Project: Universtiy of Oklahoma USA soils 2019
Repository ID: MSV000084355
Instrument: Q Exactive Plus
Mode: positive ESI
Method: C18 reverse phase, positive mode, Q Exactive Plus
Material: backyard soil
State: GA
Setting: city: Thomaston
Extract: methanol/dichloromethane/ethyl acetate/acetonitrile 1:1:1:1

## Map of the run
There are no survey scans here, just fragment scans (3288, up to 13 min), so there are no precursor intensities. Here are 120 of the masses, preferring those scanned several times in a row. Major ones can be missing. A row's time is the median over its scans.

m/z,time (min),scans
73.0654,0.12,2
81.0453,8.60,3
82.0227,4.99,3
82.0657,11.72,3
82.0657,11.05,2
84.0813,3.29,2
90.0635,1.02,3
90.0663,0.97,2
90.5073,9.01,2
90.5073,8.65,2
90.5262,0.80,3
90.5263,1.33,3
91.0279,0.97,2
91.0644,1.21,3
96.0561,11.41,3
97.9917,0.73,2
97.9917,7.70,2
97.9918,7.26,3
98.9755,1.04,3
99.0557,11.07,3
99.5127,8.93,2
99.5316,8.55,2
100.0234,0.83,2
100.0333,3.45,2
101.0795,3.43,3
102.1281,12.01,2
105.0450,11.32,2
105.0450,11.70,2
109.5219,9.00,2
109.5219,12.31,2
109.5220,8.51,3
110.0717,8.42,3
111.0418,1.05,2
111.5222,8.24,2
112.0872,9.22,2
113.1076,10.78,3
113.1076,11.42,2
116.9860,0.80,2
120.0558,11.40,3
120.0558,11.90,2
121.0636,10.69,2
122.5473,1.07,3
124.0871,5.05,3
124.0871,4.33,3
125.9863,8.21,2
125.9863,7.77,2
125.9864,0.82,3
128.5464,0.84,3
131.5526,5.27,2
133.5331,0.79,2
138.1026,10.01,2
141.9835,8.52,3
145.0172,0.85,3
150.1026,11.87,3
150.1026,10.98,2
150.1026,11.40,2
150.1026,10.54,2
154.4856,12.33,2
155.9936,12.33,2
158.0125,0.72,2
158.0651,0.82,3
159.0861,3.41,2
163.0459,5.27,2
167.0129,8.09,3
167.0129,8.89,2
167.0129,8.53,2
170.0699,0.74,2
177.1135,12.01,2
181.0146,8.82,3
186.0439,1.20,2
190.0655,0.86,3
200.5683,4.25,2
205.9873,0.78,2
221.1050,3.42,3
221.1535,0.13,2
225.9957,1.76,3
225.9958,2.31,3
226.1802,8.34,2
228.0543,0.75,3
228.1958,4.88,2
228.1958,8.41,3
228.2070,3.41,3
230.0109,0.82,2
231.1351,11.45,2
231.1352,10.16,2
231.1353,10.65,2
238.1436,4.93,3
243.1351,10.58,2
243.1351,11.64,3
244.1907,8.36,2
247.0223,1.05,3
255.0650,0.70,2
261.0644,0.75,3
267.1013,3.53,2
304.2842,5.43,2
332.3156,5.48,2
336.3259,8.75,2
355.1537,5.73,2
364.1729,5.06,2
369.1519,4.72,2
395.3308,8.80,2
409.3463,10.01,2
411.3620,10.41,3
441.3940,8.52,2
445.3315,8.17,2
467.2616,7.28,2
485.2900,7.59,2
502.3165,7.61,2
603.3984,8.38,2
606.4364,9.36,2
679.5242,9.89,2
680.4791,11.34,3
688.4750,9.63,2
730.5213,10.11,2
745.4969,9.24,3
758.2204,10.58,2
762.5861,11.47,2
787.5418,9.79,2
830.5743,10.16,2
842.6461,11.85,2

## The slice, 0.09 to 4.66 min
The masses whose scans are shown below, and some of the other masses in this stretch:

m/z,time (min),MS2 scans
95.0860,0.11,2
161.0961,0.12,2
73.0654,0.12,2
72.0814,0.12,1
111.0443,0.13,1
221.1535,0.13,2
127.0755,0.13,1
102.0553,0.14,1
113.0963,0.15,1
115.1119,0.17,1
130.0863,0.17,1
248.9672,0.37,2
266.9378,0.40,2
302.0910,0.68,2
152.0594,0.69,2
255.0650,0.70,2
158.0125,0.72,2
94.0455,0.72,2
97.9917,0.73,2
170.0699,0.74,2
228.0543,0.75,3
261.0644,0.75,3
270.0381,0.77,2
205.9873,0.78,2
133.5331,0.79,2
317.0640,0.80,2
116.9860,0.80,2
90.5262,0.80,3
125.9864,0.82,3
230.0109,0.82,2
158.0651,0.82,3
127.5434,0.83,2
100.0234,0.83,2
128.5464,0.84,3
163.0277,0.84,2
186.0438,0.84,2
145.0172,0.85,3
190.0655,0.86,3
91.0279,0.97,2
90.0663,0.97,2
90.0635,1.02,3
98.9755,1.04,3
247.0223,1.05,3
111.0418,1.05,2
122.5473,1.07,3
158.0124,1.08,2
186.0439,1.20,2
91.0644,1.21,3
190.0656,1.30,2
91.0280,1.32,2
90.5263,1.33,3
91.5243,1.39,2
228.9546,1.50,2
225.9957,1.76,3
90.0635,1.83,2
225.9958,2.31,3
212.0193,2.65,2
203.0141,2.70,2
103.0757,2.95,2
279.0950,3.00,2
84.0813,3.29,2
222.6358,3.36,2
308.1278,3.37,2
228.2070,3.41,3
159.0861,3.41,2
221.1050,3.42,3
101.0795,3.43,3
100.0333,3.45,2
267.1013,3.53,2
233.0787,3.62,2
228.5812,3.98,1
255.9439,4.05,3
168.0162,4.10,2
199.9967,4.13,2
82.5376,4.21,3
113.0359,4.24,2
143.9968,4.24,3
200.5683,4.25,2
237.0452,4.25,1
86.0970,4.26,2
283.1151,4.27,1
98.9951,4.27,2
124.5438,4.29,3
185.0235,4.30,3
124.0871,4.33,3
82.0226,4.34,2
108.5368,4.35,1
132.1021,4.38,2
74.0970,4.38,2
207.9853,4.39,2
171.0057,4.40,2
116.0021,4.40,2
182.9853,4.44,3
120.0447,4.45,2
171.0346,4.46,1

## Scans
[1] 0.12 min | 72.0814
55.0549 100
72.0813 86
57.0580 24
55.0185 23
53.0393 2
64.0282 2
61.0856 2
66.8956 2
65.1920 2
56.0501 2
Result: Tentative composition C4H10N+. Estimated probability 0.87.
Peaks: 72.0813 C4H10N+ precursor | 55.0549 C4H7+ (NH3 lost)

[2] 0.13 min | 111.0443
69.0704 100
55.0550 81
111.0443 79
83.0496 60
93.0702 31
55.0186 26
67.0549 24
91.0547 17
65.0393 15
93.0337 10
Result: C6H7O2+; most likely C6H6O2 as [M+H]+. No structure assigned. Estimated probability 0.73.
Peaks: 111.0443 C6H7O2+ precursor | 93.0337 C6H5O+ (H2O lost) | 83.0496 C5H7O+ (CO lost) | 67.0549 C5H7+ (CO2 lost) | 65.0393 C5H5+ (CH2O2 lost) | 55.0550 C4H7+ (C2O2 lost) | 55.0186 C3H3O+ (C3H4O lost)

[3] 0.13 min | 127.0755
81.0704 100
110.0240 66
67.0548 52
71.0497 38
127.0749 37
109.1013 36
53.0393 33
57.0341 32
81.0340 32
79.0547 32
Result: C7H11O2+; most likely C7H10O2 as [M+H]+. No structure assigned. Estimated probability 0.81.
Peaks: 127.0749 C7H11O2+ precursor | 81.0704 C6H9+ (CH2O2 lost) | 81.0340 C5H5O+ (C2H6O lost) | 79.0547 C6H7+ (CH4O2 lost) | 71.0497 C4H7O+ (C3H4O lost) | 67.0548 C5H7+ (C2H4O2 lost) | 57.0341 C3H5O+ (C4H6O lost) | 53.0393 C4H5+ (C3H6O2 lost)

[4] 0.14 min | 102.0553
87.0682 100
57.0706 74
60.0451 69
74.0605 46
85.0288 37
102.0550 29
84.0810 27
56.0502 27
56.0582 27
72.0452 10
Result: Ion formula C4H8NO2+; adduct and structure open.

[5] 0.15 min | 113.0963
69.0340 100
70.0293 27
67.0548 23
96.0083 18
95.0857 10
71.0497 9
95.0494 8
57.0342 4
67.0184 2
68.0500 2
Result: C7H13O+; most likely C7H12O as [M+H]+. No structure assigned. Estimated probability 0.84.
Peaks: 95.0857 C7H11+ (H2O lost) | 71.0497 C4H7O+ (C3H6 lost) | 69.0340 C4H5O+ (C3H8 lost) | 67.0548 C5H7+ (C2H6O lost)
Candidates for C7H12O [M+H]+, with the chance of each: 4-Heptenal, CCC=CCCC=O, p=26% | 2-methylcyclohexanone, CC1CCCCC1=O, p=7% | 1-Hepten-3-one, C=CC(=O)CCCC, p=5% | 1,6-Heptadien-4-ol, C=CCC(O)CC=C, p=3% | not listed, p=59%

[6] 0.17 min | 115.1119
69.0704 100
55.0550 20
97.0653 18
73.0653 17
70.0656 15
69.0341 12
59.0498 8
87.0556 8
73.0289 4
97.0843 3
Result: Precursor loses C3H6 to 73.0653, C2H6O to 69.0704. Low-mass fragments fit 73.0653 C4H9O+, 70.0656 C4H8N+, 69.0704 C5H9+, 59.0498 C3H7O+, 55.0550 C4H7+. Often a marker: 70.0656 (proline immonium); isomers are possible.

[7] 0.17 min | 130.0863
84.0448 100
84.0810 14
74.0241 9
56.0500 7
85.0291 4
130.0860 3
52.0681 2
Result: [M+H]+ of C6H11NO2; best candidate, uncertain: Pipecolic acid, O=C(O)C1CCCCN1. Estimated probability 0.67. Class: Carboxylic acids and derivatives.
Peaks: 130.0860 C6H12NO2+ precursor | 84.0810 C5H10N+ (CH2O2 lost) | 84.0448 C4H6NO+ (C2H6O lost) | 74.0241 C2H4NO2+ (C4H8 lost) | 56.0500 C3H6N+ (C3H6O2 lost)
Candidates for C6H11NO2 [M+H]+, with the chance of each: Pipecolic acid, O=C(O)C1CCCCN1, p=67% | not listed, p=33%

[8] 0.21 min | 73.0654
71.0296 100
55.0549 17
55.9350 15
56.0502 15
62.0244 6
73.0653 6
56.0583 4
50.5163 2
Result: Ion formula C4H9O+; adduct and structure open. A better scan would help confirm this.

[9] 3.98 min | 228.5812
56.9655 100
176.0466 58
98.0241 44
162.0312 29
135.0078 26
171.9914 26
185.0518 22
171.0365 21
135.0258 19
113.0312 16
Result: No annotation.

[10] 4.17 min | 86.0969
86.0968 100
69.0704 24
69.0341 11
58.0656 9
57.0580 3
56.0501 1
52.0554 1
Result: C5H12N+; most likely C5H11N as [M+H]+. No structure assigned. Estimated probability 0.79.
Peaks: 86.0968 C5H12N+ precursor | 69.0704 C5H9+ (NH3 lost) | 58.0656 C3H8N+ (C2H4 lost) | 56.0501 C3H6N+ (C2H6 lost)
Candidates for C5H11N [M+H]+, with the chance of each: pentan-2-imine, CCCC(C)=N, p=6% | Piperidine, C1CCNCC1, p=6% | not listed, p=88%

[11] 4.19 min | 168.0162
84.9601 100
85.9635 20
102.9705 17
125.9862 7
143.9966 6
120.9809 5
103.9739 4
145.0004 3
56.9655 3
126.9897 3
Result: Likely inorganic or metal-containing ion. Estimated probability 0.80.

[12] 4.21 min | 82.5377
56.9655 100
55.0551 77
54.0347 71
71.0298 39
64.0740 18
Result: No confident match or formula.

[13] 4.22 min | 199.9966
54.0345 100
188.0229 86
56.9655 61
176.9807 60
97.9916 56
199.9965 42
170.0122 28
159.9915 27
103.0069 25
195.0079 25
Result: Likely inorganic or metal-containing ion. A better scan would help confirm this. Estimated probability 0.78.

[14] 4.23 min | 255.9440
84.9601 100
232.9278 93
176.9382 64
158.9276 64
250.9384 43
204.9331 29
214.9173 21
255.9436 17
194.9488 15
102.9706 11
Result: Likely inorganic or metal-containing ion. Estimated probability 0.80.

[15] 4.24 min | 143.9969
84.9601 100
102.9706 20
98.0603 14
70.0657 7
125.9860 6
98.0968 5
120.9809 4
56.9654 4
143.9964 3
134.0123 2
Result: Probably not a sample metabolite as such: calcium adduct ion, CaC4H5N2Na+. Estimated probability 0.80.

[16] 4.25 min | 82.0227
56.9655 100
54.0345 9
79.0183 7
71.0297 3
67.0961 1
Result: No annotation.

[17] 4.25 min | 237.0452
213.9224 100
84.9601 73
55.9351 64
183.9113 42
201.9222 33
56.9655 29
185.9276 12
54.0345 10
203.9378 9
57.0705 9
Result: Low-mass fragments fit 57.0705 C4H9+, 54.0345 C3H4N+.

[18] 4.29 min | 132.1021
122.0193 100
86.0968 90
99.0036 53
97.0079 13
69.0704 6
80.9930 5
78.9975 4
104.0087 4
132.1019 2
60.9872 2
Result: C6H14NO2+; most likely C6H13NO2 as [M+H]+. No structure assigned. Much of the strong signal is not assigned to this ion.

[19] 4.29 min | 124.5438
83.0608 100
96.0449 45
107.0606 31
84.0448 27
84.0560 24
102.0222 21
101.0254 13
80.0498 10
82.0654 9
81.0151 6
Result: Unknown.

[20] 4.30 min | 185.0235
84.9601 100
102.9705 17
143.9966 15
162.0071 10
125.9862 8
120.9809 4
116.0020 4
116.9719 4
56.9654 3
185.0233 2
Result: Probably not a sample metabolite as such: calcium adduct ion, CaC5H9N2O3+. Estimated probability 0.93.

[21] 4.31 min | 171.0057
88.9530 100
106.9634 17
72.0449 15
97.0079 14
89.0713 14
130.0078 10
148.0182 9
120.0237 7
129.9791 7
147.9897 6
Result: No annotation.

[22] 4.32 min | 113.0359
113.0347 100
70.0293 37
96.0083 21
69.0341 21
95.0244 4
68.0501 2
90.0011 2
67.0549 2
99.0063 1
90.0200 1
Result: [M+H]+ of C4H4N2O2; best candidate, uncertain: Uracil, O=c1cc[nH]c(=O)[nH]1. Estimated probability 0.52.
Peaks: 113.0347 C4H5N2O2+ precursor | 96.0083 C4H2NO2+ (NH3 lost) | 95.0244 C4H3N2O+ (H2O lost) | 70.0293 C3H4NO+ (HNCO lost)
Candidates for C4H4N2O2 [M+H]+, with the chance of each: Uracil, O=c1cc[nH]c(=O)[nH]1, p=52% | not listed, p=48%

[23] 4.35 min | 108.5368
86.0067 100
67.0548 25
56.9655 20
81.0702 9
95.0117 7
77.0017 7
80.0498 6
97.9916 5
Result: Not annotated.

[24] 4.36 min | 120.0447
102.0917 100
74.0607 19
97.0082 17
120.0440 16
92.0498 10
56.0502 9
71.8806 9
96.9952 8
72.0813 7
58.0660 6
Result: Tentative composition C7H6NO+. This spectrum alone may not be enough to confirm it.

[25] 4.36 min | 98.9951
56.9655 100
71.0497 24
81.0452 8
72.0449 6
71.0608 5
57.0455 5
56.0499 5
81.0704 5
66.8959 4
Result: Likely inorganic or metal-containing ion. A better scan would help confirm this. Estimated probability 0.77.

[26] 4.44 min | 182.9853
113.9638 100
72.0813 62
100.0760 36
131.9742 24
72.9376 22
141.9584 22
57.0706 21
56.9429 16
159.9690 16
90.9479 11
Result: Probably not a sample metabolite as such: iron adduct ion, FeC5H7N2O2+. Estimated probability 0.82.

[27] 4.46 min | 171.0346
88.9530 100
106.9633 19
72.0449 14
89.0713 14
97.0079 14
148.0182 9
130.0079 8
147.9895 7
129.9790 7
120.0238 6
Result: No annotation.

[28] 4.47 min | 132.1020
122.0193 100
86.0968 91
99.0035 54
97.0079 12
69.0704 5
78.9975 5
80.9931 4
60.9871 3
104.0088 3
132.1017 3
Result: Ion formula C6H14NO2+; adduct and structure open. Much of the strong signal is not assigned to this ion.

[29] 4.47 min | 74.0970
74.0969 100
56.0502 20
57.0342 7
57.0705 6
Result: Ion formula C4H12N+; adduct and structure open.

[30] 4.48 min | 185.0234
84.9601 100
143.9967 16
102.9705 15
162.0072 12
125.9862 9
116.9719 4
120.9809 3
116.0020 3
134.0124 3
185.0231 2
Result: Probably not a sample metabolite as such: calcium adduct ion, CaC5H9N2O3+. Estimated probability 0.93.

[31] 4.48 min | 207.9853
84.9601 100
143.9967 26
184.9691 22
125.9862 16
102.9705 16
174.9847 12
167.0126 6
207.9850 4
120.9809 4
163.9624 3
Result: Likely inorganic or metal-containing ion. Estimated probability 0.80.

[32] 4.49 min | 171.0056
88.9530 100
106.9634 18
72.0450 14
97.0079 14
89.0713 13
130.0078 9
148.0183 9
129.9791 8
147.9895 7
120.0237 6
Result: No confident match or formula.

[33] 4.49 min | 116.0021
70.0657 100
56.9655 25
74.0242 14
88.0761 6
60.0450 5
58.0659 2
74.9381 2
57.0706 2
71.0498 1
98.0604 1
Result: Not annotated.

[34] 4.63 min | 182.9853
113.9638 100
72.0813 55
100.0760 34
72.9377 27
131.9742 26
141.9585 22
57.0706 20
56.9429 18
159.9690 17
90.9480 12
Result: Probably not a sample metabolite as such: iron adduct ion, FeC5H7N2O2+. Estimated probability 0.82.

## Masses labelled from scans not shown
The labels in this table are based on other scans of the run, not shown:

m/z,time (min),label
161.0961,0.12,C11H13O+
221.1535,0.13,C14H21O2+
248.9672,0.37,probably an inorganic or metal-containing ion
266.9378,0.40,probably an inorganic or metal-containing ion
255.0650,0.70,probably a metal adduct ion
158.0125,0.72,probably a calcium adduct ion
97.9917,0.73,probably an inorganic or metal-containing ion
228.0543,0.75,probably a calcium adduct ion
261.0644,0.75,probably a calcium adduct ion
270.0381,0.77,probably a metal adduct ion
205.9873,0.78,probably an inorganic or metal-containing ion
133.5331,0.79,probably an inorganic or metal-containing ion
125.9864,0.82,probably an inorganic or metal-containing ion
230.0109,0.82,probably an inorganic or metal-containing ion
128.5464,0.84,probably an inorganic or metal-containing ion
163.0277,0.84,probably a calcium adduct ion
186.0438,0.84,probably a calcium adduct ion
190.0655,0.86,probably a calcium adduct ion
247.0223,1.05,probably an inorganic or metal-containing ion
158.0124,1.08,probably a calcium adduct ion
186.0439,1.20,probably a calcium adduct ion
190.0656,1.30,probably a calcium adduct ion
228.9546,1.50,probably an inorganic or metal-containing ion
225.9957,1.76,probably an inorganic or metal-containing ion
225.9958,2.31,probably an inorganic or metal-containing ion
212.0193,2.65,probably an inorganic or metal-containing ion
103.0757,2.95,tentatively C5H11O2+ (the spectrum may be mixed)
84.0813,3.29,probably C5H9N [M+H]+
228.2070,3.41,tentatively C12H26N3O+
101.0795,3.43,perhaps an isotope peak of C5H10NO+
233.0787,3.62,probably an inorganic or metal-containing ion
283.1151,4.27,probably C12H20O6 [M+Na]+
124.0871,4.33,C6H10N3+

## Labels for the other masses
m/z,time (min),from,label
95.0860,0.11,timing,probably [M+H-H2O]+ of the molecule that gives 113.0963 (C7H12O)
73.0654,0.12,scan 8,probably C4H9O+
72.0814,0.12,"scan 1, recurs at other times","tentatively C4H10N+ (perhaps background, or a peak's tail)"
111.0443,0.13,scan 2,probably C6H6O2 [M+H]+
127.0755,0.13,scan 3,probably C7H10O2 [M+H]+
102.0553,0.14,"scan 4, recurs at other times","probably C4H8NO2+ (perhaps background, or a peak's tail)"
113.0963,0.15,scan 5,probably C7H12O [M+H]+
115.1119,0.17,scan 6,unknown
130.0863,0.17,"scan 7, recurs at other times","tentatively Pipecolic acid, C6H11NO2 [M+H]+ (perhaps background, or a peak's tail)"
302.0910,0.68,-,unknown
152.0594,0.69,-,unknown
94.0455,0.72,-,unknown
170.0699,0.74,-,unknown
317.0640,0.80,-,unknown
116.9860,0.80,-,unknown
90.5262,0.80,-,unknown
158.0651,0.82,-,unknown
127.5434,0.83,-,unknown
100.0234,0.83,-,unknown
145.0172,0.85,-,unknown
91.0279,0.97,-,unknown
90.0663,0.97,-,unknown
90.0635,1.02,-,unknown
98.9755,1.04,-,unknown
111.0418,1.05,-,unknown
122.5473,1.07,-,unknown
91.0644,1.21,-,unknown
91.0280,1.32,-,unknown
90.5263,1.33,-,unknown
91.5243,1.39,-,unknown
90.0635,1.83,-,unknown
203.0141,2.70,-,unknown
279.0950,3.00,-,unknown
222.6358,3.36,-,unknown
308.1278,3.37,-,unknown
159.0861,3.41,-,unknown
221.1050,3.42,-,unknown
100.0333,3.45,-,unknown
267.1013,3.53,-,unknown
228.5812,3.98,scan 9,unknown
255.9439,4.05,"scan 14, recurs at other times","probably an inorganic or metal-containing ion (perhaps background, or a peak's tail)"
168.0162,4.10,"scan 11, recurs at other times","probably an inorganic or metal-containing ion (perhaps background, or a peak's tail)"
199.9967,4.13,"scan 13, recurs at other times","probably an inorganic or metal-containing ion (perhaps background, or a peak's tail)"
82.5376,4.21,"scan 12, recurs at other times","unknown (perhaps background, or a peak's tail)"
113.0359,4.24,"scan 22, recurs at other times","tentatively Uracil, C4H4N2O2 [M+H]+ (perhaps background, or a peak's tail)"
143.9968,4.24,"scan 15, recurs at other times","probably a calcium adduct ion (perhaps background, or a peak's tail)"
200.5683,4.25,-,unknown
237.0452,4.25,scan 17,unknown
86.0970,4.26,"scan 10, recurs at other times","probably C5H11N [M+H]+ (perhaps background, or a peak's tail)"
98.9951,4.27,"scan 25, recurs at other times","probably an inorganic or metal-containing ion (perhaps background, or a peak's tail)"
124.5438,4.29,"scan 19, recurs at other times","unknown (perhaps background, or a peak's tail)"
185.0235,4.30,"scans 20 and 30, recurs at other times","probably a calcium adduct ion (perhaps background, or a peak's tail)"
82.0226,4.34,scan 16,unknown
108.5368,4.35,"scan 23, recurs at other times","unknown (perhaps background, or a peak's tail)"
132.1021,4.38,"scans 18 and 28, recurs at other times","probably C6H13NO2 [M+H]+ (the spectrum may be mixed) (perhaps background, or a peak's tail)"
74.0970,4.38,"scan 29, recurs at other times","probably C4H12N+ (perhaps background, or a peak's tail)"
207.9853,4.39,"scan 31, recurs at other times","probably an inorganic or metal-containing ion (perhaps background, or a peak's tail)"
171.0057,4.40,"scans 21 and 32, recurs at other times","unknown (perhaps background, or a peak's tail)"
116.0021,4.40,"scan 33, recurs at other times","unknown (perhaps background, or a peak's tail)"
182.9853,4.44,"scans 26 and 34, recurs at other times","probably an iron adduct ion (perhaps background, or a peak's tail)"
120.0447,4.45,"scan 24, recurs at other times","tentatively C7H6NO+ (perhaps background, or a peak's tail)"
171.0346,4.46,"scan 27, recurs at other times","unknown (perhaps background, or a peak's tail)"

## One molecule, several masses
- At 0.15 min, 2 masses probably come from one molecule, C7H12O: 113.0963 [M+H]+ and 95.0860 [M+H-H2O]+.